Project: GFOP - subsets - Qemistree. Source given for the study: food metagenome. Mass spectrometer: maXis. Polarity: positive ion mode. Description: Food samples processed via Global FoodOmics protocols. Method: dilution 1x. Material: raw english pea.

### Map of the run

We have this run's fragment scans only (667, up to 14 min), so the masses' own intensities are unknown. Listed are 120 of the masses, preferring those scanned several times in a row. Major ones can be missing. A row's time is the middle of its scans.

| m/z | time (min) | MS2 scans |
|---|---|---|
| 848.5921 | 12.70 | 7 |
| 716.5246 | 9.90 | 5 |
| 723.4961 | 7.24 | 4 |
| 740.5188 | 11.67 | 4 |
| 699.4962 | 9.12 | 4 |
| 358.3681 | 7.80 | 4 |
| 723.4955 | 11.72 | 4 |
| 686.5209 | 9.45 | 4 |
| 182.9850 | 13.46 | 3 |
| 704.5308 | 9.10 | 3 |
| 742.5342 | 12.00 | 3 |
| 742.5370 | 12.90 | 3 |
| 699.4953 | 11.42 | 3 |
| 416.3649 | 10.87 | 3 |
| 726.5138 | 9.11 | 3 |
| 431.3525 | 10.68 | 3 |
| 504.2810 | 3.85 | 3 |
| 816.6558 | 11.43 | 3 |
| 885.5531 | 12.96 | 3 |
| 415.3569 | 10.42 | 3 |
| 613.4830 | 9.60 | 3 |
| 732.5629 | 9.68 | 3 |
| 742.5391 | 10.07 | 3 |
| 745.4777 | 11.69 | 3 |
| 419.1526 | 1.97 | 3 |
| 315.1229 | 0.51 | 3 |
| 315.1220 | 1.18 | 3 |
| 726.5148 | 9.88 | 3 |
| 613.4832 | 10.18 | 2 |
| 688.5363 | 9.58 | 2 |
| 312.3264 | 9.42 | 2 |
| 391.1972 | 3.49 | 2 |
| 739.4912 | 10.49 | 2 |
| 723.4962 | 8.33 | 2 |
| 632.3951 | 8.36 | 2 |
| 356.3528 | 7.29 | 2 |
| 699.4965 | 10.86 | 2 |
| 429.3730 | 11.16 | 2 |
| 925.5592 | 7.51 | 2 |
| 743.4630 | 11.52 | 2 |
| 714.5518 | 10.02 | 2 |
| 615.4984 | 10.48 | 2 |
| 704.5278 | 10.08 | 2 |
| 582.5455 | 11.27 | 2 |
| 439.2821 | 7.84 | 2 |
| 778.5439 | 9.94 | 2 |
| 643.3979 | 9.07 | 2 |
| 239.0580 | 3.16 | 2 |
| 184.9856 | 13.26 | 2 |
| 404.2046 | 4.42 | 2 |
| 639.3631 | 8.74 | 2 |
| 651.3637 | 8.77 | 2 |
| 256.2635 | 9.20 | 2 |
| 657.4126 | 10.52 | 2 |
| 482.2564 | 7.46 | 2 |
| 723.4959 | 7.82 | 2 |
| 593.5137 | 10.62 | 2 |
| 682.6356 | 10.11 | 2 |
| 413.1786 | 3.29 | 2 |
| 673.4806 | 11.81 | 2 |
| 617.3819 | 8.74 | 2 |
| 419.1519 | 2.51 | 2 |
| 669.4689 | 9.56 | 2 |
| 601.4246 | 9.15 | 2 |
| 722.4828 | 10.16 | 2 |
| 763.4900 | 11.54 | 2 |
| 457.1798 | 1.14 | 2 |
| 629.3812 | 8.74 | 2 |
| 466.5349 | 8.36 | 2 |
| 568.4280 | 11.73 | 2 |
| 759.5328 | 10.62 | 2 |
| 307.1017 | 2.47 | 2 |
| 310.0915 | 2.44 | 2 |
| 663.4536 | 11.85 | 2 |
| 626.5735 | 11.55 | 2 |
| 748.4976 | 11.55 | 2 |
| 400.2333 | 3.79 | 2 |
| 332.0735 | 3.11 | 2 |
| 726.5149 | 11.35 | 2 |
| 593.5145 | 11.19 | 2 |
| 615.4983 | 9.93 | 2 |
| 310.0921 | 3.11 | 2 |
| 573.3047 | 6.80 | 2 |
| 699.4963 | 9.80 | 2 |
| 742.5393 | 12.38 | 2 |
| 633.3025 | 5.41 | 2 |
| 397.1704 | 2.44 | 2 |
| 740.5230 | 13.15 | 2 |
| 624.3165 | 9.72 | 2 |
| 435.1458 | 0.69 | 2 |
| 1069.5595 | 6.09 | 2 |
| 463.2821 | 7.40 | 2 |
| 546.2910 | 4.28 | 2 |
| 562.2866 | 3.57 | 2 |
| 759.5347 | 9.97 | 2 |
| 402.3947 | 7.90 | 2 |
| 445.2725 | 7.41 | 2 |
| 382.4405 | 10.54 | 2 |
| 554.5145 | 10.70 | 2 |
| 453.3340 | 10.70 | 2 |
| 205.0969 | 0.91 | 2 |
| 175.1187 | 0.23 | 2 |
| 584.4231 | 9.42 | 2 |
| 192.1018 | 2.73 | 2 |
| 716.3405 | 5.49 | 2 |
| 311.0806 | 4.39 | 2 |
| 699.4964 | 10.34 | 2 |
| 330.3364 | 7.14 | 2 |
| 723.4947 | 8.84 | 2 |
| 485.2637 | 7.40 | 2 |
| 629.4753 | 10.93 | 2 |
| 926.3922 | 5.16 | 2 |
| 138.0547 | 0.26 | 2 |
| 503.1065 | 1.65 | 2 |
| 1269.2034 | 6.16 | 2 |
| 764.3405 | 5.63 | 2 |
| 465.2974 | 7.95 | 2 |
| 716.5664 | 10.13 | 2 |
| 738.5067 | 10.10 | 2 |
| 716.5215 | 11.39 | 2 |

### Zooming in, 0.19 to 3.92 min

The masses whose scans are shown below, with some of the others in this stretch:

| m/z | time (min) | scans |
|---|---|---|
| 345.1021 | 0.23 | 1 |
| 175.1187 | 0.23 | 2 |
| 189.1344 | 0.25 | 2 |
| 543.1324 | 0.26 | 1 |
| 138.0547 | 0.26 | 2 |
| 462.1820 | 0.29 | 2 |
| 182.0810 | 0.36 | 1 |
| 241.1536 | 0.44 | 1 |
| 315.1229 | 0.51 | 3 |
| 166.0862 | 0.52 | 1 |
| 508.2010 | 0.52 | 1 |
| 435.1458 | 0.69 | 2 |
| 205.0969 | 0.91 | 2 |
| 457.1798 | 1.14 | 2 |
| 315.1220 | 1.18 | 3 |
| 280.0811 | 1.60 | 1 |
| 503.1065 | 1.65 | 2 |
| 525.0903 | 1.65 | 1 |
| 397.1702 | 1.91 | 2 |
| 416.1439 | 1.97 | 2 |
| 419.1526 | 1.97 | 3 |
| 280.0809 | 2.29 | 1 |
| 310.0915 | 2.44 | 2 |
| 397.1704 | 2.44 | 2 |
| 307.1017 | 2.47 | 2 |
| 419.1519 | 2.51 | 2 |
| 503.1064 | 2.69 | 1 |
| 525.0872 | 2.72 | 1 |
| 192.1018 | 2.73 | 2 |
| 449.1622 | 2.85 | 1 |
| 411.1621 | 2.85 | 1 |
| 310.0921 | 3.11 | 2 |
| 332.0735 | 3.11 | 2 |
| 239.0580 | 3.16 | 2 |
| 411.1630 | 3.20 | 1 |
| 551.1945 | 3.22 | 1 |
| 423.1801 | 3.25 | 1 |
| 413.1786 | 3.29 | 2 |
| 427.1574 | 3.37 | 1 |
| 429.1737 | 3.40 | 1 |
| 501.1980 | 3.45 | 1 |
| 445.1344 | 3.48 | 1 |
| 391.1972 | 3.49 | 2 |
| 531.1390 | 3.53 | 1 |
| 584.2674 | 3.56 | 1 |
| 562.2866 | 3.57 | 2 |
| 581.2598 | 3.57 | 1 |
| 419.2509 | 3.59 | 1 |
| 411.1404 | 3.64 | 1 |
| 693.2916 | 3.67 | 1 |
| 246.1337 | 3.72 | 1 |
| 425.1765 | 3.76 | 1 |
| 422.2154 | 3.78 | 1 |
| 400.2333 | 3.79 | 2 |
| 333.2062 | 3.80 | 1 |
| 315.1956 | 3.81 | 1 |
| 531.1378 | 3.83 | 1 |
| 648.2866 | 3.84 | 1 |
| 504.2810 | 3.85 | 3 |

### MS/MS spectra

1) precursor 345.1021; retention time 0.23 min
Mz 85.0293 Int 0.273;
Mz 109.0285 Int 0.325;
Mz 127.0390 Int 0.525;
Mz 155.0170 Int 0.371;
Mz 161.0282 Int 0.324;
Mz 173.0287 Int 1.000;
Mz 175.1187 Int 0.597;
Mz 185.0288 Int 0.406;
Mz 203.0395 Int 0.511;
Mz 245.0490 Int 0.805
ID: By mass alone: 127.0390 C6H7O3+, 109.0285 C6H5O2+. No formula scored well. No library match.

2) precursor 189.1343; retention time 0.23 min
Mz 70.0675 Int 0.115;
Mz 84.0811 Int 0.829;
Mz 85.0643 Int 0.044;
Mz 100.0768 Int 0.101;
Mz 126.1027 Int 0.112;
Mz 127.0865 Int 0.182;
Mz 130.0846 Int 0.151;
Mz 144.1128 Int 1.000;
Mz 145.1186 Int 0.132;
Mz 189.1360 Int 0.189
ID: Composition C7H17N4O2+; not identified further. Likely class: Carboxylic acids and derivatives.
Fragment ions:
- 84.0811: C5H10N+
- 85.0643: C5H9O+
- 126.1027: C6H12N3+ loss of CH5NO2
- 127.0865: C6H11N2O+ loss of CH6N2O
- 144.1128: C6H14N3O+ loss of CH3NO
- 189.1360: C7H17N4O2+ (precursor)

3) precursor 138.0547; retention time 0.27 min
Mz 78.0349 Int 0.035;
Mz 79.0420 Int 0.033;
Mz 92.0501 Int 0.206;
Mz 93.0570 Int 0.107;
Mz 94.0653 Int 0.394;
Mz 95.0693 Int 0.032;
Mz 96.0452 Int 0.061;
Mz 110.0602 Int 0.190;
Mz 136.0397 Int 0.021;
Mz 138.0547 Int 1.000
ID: Composition C7H8NO2+; not identified further. Likely class: Pyridines and derivatives.
Fragment ions:
- 92.0501: C6H6N+ loss of CH2O2
- 93.0570: C6H7N+•
- 94.0653: C6H8N+ loss of CO2
- 96.0452: C5H6NO+ loss of C2H2O
- 110.0602: C6H8NO+ loss of CO
- 138.0547: C7H8NO2+ (precursor)

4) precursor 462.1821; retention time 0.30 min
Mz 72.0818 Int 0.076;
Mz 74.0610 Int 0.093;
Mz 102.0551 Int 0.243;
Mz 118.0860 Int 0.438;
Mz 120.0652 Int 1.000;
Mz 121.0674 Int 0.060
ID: By mass alone: 120.0652 C4H10NO3+, 118.0860 C5H12NO2+, 102.0551 C4H8NO2+. Formula candidates: C24H29N3NaO3S+, score 0.08. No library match.

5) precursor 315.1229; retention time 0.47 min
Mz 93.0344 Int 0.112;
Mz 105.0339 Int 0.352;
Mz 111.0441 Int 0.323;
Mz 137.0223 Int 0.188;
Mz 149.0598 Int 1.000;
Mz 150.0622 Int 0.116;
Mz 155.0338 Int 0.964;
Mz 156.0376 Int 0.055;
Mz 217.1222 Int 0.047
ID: Tentatively Diethylene glycol dibenzoate, O=C(OCCOCCOC(=O)c1ccccc1)c1ccccc1 (C18H18O5, [M+H]+).
Fragment ions:
- 93.0344: C6H5O+
- 105.0339: C7H5O+
- 111.0441: C6H7O2+
- 149.0598: C9H9O2+
- 155.0338: C7H7O4+
- 217.1222: C14H17O2+ loss of C4H2O3
Possible structures for C18H18O5 [M+H]+ (probability):
- Diethylene glycol dibenzoate, O=C(OCCOCCOC(=O)c1ccccc1)c1ccccc1, p=51%
- other, p=49%

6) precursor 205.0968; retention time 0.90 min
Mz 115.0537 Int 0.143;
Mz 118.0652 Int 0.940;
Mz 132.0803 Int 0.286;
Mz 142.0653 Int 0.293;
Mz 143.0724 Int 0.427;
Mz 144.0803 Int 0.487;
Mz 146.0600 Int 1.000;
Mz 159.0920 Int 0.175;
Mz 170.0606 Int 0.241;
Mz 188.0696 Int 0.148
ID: [M+H]+ of Tryptophan (C11H12N2O2); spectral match. NC(Cc1c[nH]c2ccccc12)C(=O)O. Compound class: Organoheterocyclic compounds / Indoles and derivatives.
Fragment ions:
- 115.0537: C9H7+ loss of C2H6N2O2
- 118.0652: C8H8N+ (*c1c[nH]c2ccccc12)
- 132.0803: C9H10N+ (*Cc1c[nH]c2ccccc12)
- 142.0653: C10H8N+ loss of CH5NO2
- 143.0724: C10H9N+•
- 144.0803: C10H10N+ loss of CH3NO2
- 146.0600: C9H8NO+ loss of C2H5NO
- 159.0920: C10H11N2+ tryptophan immonium
- 170.0606: C11H8NO+ loss of H2O + NH3

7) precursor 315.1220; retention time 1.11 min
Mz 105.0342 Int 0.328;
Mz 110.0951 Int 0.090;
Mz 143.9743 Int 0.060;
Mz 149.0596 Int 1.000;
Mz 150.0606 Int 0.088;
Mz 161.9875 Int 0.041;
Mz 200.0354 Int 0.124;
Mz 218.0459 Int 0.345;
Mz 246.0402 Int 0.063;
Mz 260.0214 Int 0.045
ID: Likely Diethylene glycol dibenzoate, O=C(OCCOCCOC(=O)c1ccccc1)c1ccccc1 (C18H18O5, [M+H]+). A better scan would help confirm this.
Fragment ions:
- 105.0342: C7H5O+ benzoyl
- 149.0596: C9H9O2+ (*CCOC(=O)c1ccccc1)
Possible structures for C18H18O5 [M+H]+ (probability):
- Diethylene glycol dibenzoate, O=C(OCCOCCOC(=O)c1ccccc1)c1ccccc1, p=75%
- other, p=25%

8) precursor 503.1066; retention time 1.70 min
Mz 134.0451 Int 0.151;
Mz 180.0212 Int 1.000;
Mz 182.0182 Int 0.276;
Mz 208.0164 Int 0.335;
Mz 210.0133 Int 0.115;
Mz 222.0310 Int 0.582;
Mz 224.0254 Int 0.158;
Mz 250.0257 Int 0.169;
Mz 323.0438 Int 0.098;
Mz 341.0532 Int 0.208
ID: Tentative composition C20H24ClN2O11+.
Fragment ions:
- 134.0451: C4H8NO4+
- 180.0212: C9H7ClNO+
- 208.0164: C10H7ClNO2+
- 222.0310: C11H9ClNO2+
- 224.0254: C14H7ClN+
- 250.0257: C12H9ClNO3+
- 323.0438: C14H12ClN2O5+
- 341.0532: C14H14ClN2O6+

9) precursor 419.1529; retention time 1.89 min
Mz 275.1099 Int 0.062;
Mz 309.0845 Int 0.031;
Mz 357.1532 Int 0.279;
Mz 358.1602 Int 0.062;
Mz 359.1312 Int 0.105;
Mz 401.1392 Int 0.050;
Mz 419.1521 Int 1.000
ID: C16H28NaO11+; most likely C16H28O11 as [M+Na]+. No structure assigned.
Fragment ions:
- 275.1099: C10H20NaO7+
- 357.1532: C15H26NaO8+ loss of CH2O3
- 359.1312: C14H24NaO9+ loss of C2H4O2
- 419.1521: C16H28NaO11+ (precursor)
Possible structures for C16H28O11 [M+Na]+ (probability):
- CC(O)C(C)OC1OC(COC(=O)CC(C)(O)CC(=O)O)C(O)C(O)C1O (in silico), p=10%
- other, p=90%

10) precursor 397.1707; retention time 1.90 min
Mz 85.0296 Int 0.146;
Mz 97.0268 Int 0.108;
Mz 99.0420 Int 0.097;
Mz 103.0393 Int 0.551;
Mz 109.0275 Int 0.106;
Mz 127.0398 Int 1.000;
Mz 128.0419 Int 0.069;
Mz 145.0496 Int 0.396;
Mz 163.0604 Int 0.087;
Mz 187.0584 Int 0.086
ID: Elutes with scan 9, and the two masses fit one molecule, C16H28O11, as [M+Na]+ there and [M+H]+ here. So this ion is probably C16H29O11+.
Fragment ions:
- 103.0393: C4H7O3+
- 109.0275: C6H5O2+
- 127.0398: C6H7O3+
- 145.0496: C6H9O4+
- 163.0604: C6H11O5+

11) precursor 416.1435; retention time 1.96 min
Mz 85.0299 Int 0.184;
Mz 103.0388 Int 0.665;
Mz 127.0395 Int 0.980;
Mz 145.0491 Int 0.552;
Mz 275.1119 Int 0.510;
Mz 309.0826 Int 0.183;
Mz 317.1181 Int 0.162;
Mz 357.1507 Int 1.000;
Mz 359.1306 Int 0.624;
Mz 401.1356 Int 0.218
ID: By mass alone: 127.0395 C6H7O3+, 103.0388 C4H7O3+. No formula scored well. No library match.

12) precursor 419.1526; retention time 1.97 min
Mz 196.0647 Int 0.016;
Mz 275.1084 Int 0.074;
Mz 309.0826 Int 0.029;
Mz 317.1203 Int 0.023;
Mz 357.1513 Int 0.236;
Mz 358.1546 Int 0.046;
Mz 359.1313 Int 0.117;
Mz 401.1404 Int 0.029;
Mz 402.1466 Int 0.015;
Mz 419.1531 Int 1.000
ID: C16H28NaO11+; most likely C16H28O11 as [M+Na]+. No structure assigned.
Fragment ions:
- 309.0826: C11H17O10+
- 317.1203: C12H22NaO8+
- 357.1513: C15H26NaO8+ loss of CH2O3
- 359.1313: C14H24NaO9+ loss of C2H4O2
- 401.1404: C16H26NaO10+ loss of H2O
- 419.1531: C16H28NaO11+ (precursor)
Possible structures for C16H28O11 [M+Na]+ (probability):
- CC(O)C(C)OC1OC(COC(=O)CC(C)(O)CC(=O)O)C(O)C(O)C1O (in silico), p=10%
- other, p=90%

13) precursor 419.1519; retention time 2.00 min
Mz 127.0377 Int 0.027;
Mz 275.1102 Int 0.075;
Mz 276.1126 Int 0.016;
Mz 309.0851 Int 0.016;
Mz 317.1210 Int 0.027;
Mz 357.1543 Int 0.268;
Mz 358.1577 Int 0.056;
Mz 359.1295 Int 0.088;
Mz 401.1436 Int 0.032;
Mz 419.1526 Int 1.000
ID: Composition C16H28NaO11+; not identified further. This ion alone may not settle the call.

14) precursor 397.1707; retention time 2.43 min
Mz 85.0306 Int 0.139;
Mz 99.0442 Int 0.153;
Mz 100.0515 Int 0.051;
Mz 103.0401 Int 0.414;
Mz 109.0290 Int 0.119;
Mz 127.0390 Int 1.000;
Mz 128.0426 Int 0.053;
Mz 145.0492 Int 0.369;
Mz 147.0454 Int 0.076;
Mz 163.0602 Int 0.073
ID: C16H29O11+; most likely C16H28O11 as [M+H]+. No structure assigned. Likely class: Saccharolipids.
Fragment ions:
- 99.0442: C5H7O2+
- 109.0290: C6H5O2+
- 127.0390: C6H7O3+
- 145.0492: C6H9O4+
- 163.0602: C6H11O5+

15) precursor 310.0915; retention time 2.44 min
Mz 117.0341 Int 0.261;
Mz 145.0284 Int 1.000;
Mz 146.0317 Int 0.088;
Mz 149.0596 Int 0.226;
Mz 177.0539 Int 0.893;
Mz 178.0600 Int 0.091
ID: Composition C14H16NO7+; not identified further.
Fragment ions:
- 117.0341: C8H5O+
- 145.0284: C9H5O2+
- 149.0596: C9H9O2+
- 177.0539: C10H9O3+

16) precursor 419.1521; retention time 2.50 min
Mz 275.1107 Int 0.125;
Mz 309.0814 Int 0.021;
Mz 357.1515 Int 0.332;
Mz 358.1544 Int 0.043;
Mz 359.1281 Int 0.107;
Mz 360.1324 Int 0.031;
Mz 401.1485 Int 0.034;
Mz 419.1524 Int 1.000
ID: Appears at about the same time as scan 14, and the two masses fit one molecule, C16H28O11, as [M+H]+ there and [M+Na]+ here. The ion is then C16H28NaO11+.
Fragment ions:
- 275.1107: C10H20NaO7+
- 309.0814: C11H17O10+
- 357.1515: C15H26NaO8+ loss of CH2O3
- 419.1524: C16H28NaO11+ (precursor)
Possible structures for C16H28O11 [M+Na]+ (probability):
- CC(O)C(C)OC1OC(COC(=O)CC(C)(O)CC(=O)O)C(O)C(O)C1O (in silico), p=10%
- other, p=90%

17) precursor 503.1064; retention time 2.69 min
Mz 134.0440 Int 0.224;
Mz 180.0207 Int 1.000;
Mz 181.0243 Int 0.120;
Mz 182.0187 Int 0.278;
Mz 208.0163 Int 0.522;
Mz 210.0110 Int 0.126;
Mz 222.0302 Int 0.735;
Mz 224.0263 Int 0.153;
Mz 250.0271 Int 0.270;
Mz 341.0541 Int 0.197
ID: Tentative composition C20H24ClN2O11+.
Fragment ions:
- 134.0440: C4H8NO4+
- 180.0207: C9H7ClNO+
- 208.0163: C10H7ClNO2+
- 224.0263: C14H7ClN+
- 250.0271: C12H9ClNO3+
- 341.0541: C14H14ClN2O6+

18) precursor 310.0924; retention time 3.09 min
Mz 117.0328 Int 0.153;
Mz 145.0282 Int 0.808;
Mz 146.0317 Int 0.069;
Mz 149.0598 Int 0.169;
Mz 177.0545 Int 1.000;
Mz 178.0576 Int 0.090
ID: Composition C14H16NO7+; not identified further.
Fragment ions:
- 117.0328: C8H5O+
- 145.0282: C9H5O2+
- 149.0598: C9H9O2+
- 177.0545: C10H9O3+

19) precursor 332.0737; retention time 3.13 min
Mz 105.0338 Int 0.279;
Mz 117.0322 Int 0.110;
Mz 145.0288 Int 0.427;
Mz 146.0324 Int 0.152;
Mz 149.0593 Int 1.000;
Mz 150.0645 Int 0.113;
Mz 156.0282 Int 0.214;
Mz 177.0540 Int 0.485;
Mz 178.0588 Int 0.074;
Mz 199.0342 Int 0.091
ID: Tentatively Feruloylaspartic acid, COc1cc(C=CC(=O)NC(CC(=O)O)C(=O)O)ccc1O (C14H15NO7, [M+Na]+). This ion alone may not settle the call.
Fragment ions:
- 105.0338: C7H5O+
- 145.0288: C9H5O2+
- 149.0593: C9H9O2+
- 177.0540: C10H9O3+

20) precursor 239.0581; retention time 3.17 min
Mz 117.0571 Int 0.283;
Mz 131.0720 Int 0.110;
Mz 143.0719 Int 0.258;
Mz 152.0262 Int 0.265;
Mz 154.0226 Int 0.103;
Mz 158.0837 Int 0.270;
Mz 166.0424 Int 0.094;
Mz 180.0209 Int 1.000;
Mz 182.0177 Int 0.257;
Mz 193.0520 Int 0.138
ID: C11H12ClN2O2+; most likely C11H11ClN2O2 as [M+H]+. No structure assigned.
Fragment ions:
- 117.0571: C8H7N+•
- 152.0262: C8H7ClN+ loss of C3H5NO2
- 158.0837: C10H10N2+•
- 166.0424: C9H9ClN+ loss of C2H3NO2
- 180.0209: C9H7ClNO+ loss of C2H5NO
- 193.0520: C10H10ClN2+ loss of CH2O2
Possible structures for C11H11ClN2O2 [M+H]+ (probability):
- NC(Cc1c[nH]c2cc(Cl)ccc12)C(=O)O, p=21%
- NC(Cc1c[nH]c2c(Cl)cccc12)C(=O)O, p=17%
- 2-amino-3-(4-chloro-1H-indol-3-yl)propanoic acid, NC(Cc1c[nH]c2cccc(Cl)c12)C(=O)O, p=10%
- 5-chloro-dl-tryptophan, NC(Cc1c[nH]c2ccc(Cl)cc12)C(=O)O, p=5%
- other, p=47%

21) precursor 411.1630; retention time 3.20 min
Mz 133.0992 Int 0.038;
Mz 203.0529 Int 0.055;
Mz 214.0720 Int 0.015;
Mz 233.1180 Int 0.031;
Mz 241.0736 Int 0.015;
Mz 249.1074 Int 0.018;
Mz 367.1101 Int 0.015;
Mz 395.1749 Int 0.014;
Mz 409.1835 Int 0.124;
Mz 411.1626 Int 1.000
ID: Tentative composition C18H28NaO9+. A better scan would help confirm this.

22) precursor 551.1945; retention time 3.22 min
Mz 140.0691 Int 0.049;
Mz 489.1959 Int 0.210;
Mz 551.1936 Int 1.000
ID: C21H36NaO15+; most likely C21H36O15 as [M+Na]+. No structure assigned. A better scan would help confirm this.
Fragment ions:
- 489.1959: C20H34NaO12+ loss of CH2O3
- 551.1936: C21H36NaO15+ (precursor)

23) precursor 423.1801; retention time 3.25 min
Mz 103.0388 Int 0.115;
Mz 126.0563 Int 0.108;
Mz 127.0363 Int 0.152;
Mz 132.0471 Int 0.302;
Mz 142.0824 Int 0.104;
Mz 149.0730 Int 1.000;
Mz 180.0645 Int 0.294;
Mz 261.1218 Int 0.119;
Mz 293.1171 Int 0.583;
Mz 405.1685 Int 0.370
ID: Neutral losses: H2O to 405.1685. By mass alone: 103.0388 C4H7O3+. No formula scored well. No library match.

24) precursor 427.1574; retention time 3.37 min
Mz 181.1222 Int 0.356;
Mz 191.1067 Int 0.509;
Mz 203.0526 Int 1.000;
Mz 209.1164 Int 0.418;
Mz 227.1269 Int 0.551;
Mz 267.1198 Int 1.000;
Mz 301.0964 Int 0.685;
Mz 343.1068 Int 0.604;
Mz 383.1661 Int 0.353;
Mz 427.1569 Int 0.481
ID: Tentative composition C18H28NaO10+.
Fragment ions:
- 181.1222: C11H17O2+
- 191.1067: C12H15O2+
- 203.0526: C6H12NaO6+
- 209.1164: C12H17O3+
- 227.1269: C12H19O4+
- 267.1198: C12H20NaO5+
- 383.1661: C17H28NaO8+ loss of CO2
- 427.1569: C18H28NaO10+ (precursor)

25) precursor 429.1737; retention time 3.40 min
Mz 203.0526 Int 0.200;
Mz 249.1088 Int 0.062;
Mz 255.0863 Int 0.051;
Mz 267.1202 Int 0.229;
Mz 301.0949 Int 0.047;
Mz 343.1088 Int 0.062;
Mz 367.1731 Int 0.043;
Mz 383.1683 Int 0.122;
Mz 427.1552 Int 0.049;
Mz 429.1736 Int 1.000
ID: Tentative composition C18H30NaO10+.
Fragment ions:
- 203.0526: C6H12NaO6+
- 249.1088: C12H18NaO4+
- 255.0863: C12H15O6+
- 267.1202: C12H20NaO5+
- 367.1731: C17H28NaO7+ loss of CH2O3
- 383.1683: C17H28NaO8+ loss of CH2O2
- 429.1736: C18H30NaO10+ (precursor)

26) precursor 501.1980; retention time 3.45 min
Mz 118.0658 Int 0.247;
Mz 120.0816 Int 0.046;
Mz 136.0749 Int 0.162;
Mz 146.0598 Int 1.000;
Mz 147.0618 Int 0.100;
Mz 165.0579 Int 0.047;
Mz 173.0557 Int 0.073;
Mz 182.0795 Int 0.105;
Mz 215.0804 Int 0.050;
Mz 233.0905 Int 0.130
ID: C24H29N4O8+; most likely C24H28N4O8 as [M+H]+. No structure assigned.
Fragment ions:
- 118.0658: C8H8N+
- 120.0816: C8H10N+
- 136.0749: C8H10NO+
- 146.0598: C9H8NO+
- 173.0557: C6H9N2O4+

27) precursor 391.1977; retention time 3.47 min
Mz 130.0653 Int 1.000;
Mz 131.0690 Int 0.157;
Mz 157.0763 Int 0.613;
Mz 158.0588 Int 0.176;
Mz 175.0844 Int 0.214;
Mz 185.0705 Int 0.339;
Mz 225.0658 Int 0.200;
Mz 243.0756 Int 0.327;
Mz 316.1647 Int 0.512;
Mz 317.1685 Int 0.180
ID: Tentative composition C19H27N4O5+.
Fragment ions:
- 130.0653: C9H8N+
- 157.0763: C10H9N2+
- 158.0588: C8H6N4+•
- 185.0705: C11H9N2O+
- 243.0756: C13H11N2O3+
- 316.1647: C17H22N3O3+ loss of C2H5NO2

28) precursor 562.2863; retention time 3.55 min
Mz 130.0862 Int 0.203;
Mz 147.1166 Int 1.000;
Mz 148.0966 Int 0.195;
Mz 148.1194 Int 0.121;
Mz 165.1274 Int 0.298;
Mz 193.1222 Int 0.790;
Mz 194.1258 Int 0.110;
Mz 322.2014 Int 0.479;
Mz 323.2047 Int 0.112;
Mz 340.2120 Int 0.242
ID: Tentative composition C26H44NO12+.
Fragment ions:
- 130.0862: C6H12NO2+
- 147.1166: C11H15+
- 148.0966: C6H14NO3+
- 165.1274: C11H17O+
- 193.1222: C12H17O2+
- 322.2014: C18H28NO4+
- 340.2120: C18H30NO5+

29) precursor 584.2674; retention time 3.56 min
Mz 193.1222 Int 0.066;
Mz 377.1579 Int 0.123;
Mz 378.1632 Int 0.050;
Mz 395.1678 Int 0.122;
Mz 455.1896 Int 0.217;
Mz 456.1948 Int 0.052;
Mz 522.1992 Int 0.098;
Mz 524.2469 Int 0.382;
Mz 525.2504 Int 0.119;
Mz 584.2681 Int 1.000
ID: C26H43NNaO12+; most likely C26H43NO12 as [M+Na]+. No structure assigned.
Fragment ions:
- 193.1222: C12H17O2+
- 377.1579: C18H26NaO7+
- 395.1678: C18H28NaO8+
- 524.2469: C24H39NNaO10+ loss of C2H4O2
- 584.2681: C26H43NNaO12+ (precursor)

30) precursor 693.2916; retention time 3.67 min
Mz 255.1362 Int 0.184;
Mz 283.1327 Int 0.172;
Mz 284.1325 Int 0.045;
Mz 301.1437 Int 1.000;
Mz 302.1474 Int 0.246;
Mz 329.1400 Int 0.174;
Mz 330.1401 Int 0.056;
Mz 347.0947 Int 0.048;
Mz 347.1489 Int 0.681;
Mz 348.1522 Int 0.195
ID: Tentative composition C38H45O12+. Likely class: Naphthopyrans.
Fragment ions:
- 283.1327: C18H19O3+
- 301.1437: C18H21O4+
- 329.1400: C19H21O5+
- 347.1489: C19H23O6+

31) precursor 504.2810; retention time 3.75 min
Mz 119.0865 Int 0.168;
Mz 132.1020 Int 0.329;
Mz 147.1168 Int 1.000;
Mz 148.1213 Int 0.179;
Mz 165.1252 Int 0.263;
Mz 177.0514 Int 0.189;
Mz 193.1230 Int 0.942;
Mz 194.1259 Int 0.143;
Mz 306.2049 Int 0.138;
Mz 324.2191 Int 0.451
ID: C24H42NO10+; most likely C24H41NO10 as [M+H]+. No structure assigned.
Fragment ions:
- 119.0865: C9H11+
- 132.1020: C6H14NO2+
- 147.1168: C11H15+
- 193.1230: C12H17O2+

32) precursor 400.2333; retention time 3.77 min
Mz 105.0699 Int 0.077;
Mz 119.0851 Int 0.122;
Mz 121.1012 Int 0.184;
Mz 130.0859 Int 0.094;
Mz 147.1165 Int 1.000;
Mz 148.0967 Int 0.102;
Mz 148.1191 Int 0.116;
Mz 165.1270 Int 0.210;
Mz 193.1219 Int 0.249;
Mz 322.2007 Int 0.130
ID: C20H34NO7+; most likely C20H33NO7 as [M+H]+. No structure assigned.
Fragment ions:
- 105.0699: C8H9+
- 119.0851: C9H11+
- 121.1012: C9H13+
- 130.0859: C6H12NO2+
- 147.1165: C11H15+
- 148.0967: C6H14NO3+
- 165.1270: C11H17O+
- 193.1219: C12H17O2+
- 322.2007: C18H28NO4+ loss of C2H6O3

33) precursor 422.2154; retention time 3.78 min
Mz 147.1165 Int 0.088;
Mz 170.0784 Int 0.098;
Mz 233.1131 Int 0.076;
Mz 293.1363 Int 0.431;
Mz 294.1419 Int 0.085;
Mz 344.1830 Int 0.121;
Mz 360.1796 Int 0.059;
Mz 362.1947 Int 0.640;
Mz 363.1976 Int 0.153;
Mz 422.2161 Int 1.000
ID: Comes out with scan 32, and together they fit one molecule, C20H33NO7, as [M+H]+ there and [M+Na]+ here. The ion is then C20H33NNaO7+.
Fragment ions:
- 147.1165: C11H15+
- 170.0784: C6H13NNaO3+
- 293.1363: C14H22NaO5+
- 344.1830: C18H27NNaO4+ loss of C2H6O3
- 362.1947: C18H29NNaO5+ loss of C2H4O2
- 422.2161: C20H33NNaO7+ (precursor)

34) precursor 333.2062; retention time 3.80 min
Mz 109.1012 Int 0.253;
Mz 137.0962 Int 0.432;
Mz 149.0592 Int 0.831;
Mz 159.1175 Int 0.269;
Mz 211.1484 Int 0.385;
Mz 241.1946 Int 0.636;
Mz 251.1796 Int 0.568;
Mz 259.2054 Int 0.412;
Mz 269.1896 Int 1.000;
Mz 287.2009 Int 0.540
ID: C20H29O4+; most likely C20H28O4 as [M+H]+. No structure assigned. Likely class: Prenol lipids.
Fragment ions:
- 109.1012: C8H13+
- 137.0962: C9H13O+
- 149.0592: C9H9O2+
- 159.1175: C12H15+
- 211.1484: C16H19+
- 241.1946: C18H25+ loss of C2H4O4
- 251.1796: C19H23+
- 259.2054: C18H27O+ loss of C2H2O3
- 269.1896: C19H25O+ loss of CH2O2 + H2O
- 287.2009: C19H27O2+ loss of CH2O2

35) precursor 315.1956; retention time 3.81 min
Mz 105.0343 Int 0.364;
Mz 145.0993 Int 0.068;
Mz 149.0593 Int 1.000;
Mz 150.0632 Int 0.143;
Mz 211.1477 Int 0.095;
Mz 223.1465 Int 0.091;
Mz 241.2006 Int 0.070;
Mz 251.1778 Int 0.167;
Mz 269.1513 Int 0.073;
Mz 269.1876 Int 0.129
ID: Elutes with scan 34, and the two masses fit one molecule, C20H28O4, as [M+H]+ there and [M+H-H2O]+ here. So this ion is probably C20H27O3+.
Fragment ions:
- 105.0343: C7H5O+
- 149.0593: C9H9O2+
- 211.1477: C16H19+

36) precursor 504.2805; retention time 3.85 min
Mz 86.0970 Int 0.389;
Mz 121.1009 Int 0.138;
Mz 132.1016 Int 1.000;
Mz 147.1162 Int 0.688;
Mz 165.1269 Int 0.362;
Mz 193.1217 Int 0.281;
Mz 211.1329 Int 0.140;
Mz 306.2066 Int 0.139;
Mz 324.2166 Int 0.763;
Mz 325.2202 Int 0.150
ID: Composition C24H42NO10+; not identified further.
Fragment ions:
- 86.0970: C5H12N+
- 121.1009: C9H13+
- 132.1016: C6H14NO2+
- 147.1162: C11H15+
- 165.1269: C11H17O+
- 193.1217: C12H17O2+
- 211.1329: C12H19O3+
- 306.2066: C18H28NO3+
- 324.2166: C18H30NO4+

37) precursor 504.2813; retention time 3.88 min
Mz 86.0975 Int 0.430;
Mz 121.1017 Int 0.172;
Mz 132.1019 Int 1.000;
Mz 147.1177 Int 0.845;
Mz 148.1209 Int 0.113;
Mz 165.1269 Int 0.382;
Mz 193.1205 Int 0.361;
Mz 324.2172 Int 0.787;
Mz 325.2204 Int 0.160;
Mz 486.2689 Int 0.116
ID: C24H42NO10+; most likely C24H41NO10 as [M+H]+. No structure assigned.
Fragment ions:
- 121.1017: C9H13+
- 132.1019: C6H14NO2+
- 147.1177: C11H15+
- 165.1269: C11H17O+
- 324.2172: C18H30NO4+
- 486.2689: C24H40NO9+ loss of H2O

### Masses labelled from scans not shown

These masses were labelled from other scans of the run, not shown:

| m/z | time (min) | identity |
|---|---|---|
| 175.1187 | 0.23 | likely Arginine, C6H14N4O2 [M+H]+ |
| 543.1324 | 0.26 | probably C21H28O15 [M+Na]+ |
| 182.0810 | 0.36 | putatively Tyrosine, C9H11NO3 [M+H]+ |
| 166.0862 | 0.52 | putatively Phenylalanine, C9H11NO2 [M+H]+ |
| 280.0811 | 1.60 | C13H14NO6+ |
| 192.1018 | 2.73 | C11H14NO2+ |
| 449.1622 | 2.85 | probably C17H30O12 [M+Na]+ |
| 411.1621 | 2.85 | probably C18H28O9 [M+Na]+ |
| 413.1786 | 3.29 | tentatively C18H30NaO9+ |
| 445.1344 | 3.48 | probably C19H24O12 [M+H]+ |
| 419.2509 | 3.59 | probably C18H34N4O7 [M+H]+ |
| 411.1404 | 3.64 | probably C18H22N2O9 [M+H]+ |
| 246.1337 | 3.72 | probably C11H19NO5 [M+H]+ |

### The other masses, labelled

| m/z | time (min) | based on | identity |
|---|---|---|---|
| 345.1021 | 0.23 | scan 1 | unknown |
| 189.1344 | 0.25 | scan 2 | C7H17N4O2+ |
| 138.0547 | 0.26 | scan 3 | C7H8NO2+ |
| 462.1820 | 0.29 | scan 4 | unknown |
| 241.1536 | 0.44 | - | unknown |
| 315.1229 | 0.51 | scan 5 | tentatively Diethylene glycol dibenzoate, C18H18O5 [M+H]+, usually a lab contaminant |
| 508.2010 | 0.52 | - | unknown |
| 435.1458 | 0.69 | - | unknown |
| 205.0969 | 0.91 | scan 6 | putatively Tryptophan, C11H12N2O2 [M+H]+ |
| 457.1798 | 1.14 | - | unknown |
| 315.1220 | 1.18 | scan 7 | likely Diethylene glycol dibenzoate, C18H18O5 [M+H]+, usually a lab contaminant |
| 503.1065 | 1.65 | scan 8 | tentatively C20H24ClN2O11+ |
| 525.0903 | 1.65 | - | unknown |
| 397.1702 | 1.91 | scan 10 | probably C16H28O11 [M+H]+ |
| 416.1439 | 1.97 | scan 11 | unknown |
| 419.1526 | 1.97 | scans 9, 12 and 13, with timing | probably [M+Na]+ of the molecule that gives 397.1702 (C16H28O11) |
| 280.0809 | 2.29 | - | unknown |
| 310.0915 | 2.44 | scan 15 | C14H16NO7+ |
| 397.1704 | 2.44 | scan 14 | probably C16H28O11 [M+H]+ |
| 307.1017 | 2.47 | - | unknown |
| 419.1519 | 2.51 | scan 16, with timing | probably [M+Na]+ of the molecule that gives 397.1704 (C16H28O11) |
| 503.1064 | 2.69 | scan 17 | tentatively C20H24ClN2O11+ |
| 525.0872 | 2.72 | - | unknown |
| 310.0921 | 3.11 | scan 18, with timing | probably [M+H]+ of the molecule that gives 332.0735 (tentatively Feruloylaspartic acid) |
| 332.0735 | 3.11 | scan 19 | tentatively Feruloylaspartic acid, C14H15NO7 [M+Na]+ |
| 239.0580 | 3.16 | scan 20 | probably C11H11ClN2O2 [M+H]+ |
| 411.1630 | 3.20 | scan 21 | tentatively C18H28NaO9+ |
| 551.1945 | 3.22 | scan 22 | probably C21H36O15 [M+Na]+ |
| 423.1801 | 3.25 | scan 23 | unknown |
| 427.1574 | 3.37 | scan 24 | tentatively C18H28NaO10+ |
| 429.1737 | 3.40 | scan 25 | tentatively C18H30NaO10+ |
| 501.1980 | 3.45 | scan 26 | probably C24H28N4O8 [M+H]+ |
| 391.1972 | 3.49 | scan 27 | tentatively C19H27N4O5+ |
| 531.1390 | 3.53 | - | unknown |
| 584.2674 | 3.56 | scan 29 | probably C26H43NO12 [M+Na]+ |
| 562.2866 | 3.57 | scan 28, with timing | probably [M+H]+ of the molecule that gives 584.2674 (C26H43NO12) |
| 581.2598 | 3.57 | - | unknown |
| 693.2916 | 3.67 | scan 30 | tentatively C38H45O12+ |
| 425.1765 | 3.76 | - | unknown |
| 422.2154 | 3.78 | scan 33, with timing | probably [M+Na]+ of the molecule that gives 400.2333 (C20H33NO7) |
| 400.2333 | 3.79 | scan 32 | probably C20H33NO7 [M+H]+ |
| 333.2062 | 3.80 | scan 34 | probably C20H28O4 [M+H]+ |
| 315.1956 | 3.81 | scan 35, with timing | probably [M+H-H2O]+ of the molecule that gives 333.2062 (C20H28O4) |
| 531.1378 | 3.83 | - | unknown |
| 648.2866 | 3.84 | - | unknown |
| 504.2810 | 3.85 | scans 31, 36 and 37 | probably C24H41NO10 [M+H]+ |

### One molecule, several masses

- At 1.91 min, 2 masses probably come from one molecule, C16H28O11: 397.1702 [M+H]+ and 419.1526 [M+Na]+.
- At 2.44 min, 2 masses probably come from one molecule, C16H28O11: 397.1704 [M+H]+ and 419.1519 [M+Na]+.
- At 3.11 min, 2 masses probably come from one molecule, tentatively Feruloylaspartic acid (C14H15NO7): 332.0735 [M+Na]+ and 310.0921 [M+H]+.
- At 3.56 min, 2 masses probably come from one molecule, C26H43NO12: 584.2674 [M+Na]+ and 562.2866 [M+H]+.
- At 3.79 min, 2 masses probably come from one molecule, C20H33NO7: 400.2333 [M+H]+ and 422.2154 [M+Na]+.
- At 3.80 min, 2 masses probably come from one molecule, C20H28O4: 333.2062 [M+H]+ and 315.1956 [M+H-H2O]+.